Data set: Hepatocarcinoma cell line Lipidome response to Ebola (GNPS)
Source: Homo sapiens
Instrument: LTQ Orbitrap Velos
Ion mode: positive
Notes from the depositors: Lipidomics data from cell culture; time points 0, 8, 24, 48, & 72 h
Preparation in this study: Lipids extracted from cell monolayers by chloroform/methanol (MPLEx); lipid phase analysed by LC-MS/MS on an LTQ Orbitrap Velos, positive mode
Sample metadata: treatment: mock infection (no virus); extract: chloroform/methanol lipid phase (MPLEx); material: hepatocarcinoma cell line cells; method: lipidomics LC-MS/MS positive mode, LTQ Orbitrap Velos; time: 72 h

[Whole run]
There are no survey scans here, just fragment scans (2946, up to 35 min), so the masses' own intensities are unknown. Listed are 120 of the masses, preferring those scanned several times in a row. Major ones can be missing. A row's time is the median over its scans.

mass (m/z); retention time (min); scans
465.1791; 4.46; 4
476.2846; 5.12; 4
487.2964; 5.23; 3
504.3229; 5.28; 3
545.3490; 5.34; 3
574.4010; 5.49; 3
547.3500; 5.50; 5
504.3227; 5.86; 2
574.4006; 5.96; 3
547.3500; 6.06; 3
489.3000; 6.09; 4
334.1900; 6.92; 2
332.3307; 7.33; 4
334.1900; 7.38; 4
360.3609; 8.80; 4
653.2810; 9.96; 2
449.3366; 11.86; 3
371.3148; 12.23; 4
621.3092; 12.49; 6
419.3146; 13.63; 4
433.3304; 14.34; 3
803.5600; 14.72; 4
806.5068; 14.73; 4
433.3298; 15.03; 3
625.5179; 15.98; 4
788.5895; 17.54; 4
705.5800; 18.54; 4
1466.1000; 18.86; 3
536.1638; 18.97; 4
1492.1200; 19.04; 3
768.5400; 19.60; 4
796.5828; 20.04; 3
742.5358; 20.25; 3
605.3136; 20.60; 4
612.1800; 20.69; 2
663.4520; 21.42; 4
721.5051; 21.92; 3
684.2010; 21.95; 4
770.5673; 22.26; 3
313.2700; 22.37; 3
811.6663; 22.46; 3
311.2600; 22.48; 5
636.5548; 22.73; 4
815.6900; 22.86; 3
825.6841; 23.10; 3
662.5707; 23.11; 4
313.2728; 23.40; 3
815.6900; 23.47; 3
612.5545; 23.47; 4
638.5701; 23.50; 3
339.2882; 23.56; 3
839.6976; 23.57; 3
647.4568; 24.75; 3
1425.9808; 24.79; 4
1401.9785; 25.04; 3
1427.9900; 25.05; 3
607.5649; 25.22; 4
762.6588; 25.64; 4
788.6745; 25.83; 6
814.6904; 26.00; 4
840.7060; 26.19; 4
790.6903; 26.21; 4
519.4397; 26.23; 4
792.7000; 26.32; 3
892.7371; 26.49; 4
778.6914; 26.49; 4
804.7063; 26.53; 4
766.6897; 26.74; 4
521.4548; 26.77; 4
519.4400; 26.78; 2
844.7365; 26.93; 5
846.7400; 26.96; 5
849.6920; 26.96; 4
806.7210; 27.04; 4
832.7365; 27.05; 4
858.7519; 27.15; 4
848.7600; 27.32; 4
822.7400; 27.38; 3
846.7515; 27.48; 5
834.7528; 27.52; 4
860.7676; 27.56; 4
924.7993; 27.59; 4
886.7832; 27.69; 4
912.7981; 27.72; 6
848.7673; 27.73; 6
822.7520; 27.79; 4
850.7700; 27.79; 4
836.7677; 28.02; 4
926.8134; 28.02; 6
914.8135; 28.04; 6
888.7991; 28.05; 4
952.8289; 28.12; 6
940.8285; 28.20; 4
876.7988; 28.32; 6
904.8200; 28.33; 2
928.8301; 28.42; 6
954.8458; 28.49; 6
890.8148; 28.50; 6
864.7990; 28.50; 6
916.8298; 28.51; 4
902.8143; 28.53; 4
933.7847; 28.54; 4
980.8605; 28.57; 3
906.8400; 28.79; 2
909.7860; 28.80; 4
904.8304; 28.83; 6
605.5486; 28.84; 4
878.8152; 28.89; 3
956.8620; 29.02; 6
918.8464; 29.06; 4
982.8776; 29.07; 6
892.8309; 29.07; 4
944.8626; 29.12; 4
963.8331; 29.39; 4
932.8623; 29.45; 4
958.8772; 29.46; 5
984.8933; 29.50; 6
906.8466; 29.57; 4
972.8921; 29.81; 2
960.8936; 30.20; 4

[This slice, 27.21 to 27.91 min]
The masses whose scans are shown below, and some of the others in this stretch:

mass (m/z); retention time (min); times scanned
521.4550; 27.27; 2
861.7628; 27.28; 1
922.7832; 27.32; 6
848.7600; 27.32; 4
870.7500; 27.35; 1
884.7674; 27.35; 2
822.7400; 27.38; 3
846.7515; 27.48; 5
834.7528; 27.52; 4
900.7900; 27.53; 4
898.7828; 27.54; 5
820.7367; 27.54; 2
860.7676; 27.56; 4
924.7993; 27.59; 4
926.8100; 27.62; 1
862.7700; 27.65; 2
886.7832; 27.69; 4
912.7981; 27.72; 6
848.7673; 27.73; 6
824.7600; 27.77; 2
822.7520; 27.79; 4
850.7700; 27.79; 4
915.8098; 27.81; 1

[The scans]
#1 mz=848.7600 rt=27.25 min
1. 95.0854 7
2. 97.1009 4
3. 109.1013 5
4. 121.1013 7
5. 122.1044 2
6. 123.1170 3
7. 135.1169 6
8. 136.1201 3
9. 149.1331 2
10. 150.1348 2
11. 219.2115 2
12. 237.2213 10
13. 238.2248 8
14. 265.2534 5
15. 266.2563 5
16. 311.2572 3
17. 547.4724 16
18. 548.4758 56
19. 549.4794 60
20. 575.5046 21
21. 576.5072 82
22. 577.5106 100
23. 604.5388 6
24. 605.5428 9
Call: Low-mass fragments fit 135.1169 C10H15+, 121.1013 C9H13+, 95.0854 C7H11+.

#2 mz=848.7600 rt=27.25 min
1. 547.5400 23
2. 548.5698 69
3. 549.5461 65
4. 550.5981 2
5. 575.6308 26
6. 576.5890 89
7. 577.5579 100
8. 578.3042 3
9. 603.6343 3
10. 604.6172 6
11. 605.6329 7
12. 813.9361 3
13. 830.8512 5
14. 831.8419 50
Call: Composition C53H100NO6+; not identified further. What was isolated is the M+2 isotope of that ion.

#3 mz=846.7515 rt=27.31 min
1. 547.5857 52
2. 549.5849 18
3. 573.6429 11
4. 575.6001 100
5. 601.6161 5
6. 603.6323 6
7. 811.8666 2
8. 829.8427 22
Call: Composition C53H100NO6+; not identified further. Class: Glycerolipids. A better scan would help confirm this.

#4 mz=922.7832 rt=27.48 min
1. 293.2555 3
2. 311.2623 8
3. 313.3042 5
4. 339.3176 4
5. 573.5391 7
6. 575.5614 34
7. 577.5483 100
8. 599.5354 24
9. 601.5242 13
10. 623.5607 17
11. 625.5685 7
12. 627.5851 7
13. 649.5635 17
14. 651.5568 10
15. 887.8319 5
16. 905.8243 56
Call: Composition C59H104NO6+; not identified further.

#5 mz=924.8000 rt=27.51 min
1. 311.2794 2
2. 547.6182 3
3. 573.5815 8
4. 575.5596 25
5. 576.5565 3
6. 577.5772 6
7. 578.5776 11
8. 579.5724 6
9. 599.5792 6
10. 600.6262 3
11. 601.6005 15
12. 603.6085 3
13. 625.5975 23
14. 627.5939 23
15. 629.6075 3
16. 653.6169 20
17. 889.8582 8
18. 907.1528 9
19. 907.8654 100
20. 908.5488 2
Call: Best ion formula, uncertain: C59H106NO6+.

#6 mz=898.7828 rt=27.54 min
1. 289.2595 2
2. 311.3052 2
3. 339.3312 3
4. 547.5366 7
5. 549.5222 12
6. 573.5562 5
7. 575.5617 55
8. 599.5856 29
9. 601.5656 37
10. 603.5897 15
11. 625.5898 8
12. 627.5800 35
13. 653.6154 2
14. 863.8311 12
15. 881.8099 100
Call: Best ion formula, uncertain: C57H104NO6+.
Peaks:
549.5222 = C36H69O3+
625.5898 = C43H77O2+

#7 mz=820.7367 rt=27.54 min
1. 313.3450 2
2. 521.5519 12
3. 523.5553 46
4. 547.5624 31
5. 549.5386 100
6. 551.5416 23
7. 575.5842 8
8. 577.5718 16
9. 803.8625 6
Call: Best ion formula, uncertain: C51H98NO6+. A better scan would help confirm this.

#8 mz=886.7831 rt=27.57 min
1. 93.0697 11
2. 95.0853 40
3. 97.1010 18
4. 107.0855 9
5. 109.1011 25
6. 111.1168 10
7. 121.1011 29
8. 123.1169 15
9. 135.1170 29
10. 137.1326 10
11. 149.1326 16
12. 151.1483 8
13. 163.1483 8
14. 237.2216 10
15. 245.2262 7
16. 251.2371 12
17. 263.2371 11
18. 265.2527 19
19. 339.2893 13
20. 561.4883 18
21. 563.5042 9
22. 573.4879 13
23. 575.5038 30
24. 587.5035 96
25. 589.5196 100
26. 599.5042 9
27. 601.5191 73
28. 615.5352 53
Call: [M+NH4]+ of TG 53:4, C56H100O6 (rule-based lipid annotation).
Peaks:
93.0697 = C7H9+
95.0853 = C7H11+
97.1010 = C7H13+
107.0855 = C8H11+
109.1011 = C8H13+
111.1168 = C8H15+
121.1011 = C9H13+
123.1169 = C9H15+
135.1170 = C10H15+
137.1326 = C10H17+
149.1326 = C11H17+
151.1483 = C11H19+
163.1483 = C12H19+
237.2216 = C16H29O+
245.2262 = C18H29+
251.2371 = C17H31O+
263.2371 = C18H31O+
265.2527 = C18H33O+
339.2893 = C21H39O3+
561.4883 = C36H65O4+
563.5042 = C36H67O4+
573.4879 = C37H65O4+
575.5038 = C37H67O4+
587.5035 = C38H67O4+
589.5196 = C38H69O4+
599.5042 = C39H67O4+
601.5191 = C39H69O4+
615.5352 = C40H71O4+

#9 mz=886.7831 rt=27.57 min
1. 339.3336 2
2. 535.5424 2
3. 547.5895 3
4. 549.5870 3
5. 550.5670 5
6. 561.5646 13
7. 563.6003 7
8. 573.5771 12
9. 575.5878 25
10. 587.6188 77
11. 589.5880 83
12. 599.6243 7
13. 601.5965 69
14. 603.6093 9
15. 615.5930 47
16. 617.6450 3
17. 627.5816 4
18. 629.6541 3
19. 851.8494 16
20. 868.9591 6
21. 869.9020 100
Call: Best ion formula, uncertain: C56H104NO6+.

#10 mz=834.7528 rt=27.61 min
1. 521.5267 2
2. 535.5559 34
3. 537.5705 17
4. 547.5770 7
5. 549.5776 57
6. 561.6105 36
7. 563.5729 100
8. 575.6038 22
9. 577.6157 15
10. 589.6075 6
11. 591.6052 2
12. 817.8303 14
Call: Composition C52H100NO6+; not identified further. A better scan would help confirm this.

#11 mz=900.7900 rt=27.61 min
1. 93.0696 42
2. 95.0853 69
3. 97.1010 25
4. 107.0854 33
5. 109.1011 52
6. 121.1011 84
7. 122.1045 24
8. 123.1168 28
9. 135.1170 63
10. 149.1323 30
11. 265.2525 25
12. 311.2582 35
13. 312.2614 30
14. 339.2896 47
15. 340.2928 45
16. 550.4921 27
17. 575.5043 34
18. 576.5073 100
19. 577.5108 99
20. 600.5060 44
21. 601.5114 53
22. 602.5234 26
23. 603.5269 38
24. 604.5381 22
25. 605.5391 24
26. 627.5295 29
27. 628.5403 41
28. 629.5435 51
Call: Best ion formula, uncertain: C57H104NO6+. What was isolated is the M+2 isotope of that ion.

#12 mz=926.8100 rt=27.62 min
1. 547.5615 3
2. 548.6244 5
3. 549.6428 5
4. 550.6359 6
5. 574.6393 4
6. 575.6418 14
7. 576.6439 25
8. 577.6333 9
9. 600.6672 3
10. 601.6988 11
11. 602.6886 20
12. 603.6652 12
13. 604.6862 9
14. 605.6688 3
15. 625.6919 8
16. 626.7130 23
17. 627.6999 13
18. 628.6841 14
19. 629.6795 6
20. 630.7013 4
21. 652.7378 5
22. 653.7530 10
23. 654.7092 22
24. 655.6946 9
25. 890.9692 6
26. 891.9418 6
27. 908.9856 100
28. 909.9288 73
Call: Best ion formula, uncertain: C59H106NO6+. What was isolated is the M+2 isotope of that ion.

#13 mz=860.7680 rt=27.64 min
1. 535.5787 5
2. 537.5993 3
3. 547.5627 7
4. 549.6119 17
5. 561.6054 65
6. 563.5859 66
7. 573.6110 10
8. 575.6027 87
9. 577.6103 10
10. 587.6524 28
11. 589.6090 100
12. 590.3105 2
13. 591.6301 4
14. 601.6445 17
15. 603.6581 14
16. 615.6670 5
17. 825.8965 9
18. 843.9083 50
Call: Best ion formula, uncertain: C54H102NO6+.

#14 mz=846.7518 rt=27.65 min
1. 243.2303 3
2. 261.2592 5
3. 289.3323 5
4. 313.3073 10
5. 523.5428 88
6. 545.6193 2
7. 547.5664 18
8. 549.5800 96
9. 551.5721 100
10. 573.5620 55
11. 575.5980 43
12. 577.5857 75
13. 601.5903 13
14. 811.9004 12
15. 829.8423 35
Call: Best ion formula, uncertain: C53H100NO6+.

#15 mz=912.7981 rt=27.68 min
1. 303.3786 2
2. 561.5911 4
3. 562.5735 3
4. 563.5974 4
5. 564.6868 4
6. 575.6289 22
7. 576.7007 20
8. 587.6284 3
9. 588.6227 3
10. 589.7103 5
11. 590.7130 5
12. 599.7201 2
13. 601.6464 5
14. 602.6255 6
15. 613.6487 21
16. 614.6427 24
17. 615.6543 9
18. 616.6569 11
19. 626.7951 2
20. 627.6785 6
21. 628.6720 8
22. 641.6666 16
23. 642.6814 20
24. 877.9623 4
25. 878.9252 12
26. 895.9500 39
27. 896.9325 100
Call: Best ion formula, uncertain: C58H106NO6+. Much of the strong signal is not assigned to this ion.

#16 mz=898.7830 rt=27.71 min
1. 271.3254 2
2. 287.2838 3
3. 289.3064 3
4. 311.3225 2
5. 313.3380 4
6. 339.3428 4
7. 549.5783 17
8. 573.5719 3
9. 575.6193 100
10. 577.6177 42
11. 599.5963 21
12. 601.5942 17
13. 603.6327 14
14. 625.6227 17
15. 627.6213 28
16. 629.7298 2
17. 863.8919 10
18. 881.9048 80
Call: Composition C57H104NO6+; not identified further. A better scan would help confirm this.

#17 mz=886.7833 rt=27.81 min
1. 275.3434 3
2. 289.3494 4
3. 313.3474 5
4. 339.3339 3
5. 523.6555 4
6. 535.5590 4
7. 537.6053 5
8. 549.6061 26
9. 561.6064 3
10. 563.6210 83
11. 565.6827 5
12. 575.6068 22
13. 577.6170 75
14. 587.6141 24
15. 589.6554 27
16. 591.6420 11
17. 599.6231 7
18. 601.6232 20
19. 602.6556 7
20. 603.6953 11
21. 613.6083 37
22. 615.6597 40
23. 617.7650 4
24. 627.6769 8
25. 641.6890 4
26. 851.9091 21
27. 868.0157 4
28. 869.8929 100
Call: Best ion formula, uncertain: C56H104NO6+.

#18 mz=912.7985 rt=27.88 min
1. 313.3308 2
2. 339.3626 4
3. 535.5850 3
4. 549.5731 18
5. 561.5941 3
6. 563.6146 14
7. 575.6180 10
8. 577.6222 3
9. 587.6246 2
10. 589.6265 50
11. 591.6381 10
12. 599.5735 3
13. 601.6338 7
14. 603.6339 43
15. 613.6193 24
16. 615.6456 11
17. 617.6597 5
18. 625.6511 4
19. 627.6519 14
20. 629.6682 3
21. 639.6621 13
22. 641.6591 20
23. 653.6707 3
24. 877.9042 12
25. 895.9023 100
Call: Best ion formula, uncertain: C58H106NO6+.

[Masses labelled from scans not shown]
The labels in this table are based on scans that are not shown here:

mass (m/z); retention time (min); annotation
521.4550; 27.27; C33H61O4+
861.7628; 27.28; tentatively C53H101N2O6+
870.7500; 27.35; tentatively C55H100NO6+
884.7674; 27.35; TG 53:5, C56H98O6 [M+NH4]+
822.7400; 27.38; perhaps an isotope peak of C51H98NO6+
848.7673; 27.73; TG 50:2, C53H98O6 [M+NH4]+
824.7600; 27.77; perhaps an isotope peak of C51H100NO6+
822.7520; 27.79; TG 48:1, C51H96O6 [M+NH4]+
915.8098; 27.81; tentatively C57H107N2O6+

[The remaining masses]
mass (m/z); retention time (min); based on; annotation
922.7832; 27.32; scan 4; probably C59H104NO6+
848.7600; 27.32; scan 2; perhaps an isotope peak of C53H100NO6+
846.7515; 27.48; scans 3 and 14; probably C53H100NO6+
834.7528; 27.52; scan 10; probably C52H100NO6+
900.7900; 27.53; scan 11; perhaps an isotope peak of C57H104NO6+
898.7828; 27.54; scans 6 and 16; tentatively C57H104NO6+
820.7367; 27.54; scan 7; tentatively C51H98NO6+
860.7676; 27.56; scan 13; tentatively C54H102NO6+
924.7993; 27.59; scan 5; tentatively C59H106NO6+
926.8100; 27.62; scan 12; perhaps an isotope peak of C59H106NO6+
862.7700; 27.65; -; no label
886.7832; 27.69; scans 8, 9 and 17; TG 53:4, C56H100O6 [M+NH4]+
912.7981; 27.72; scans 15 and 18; tentatively C58H106NO6+ (the spectrum may be mixed)
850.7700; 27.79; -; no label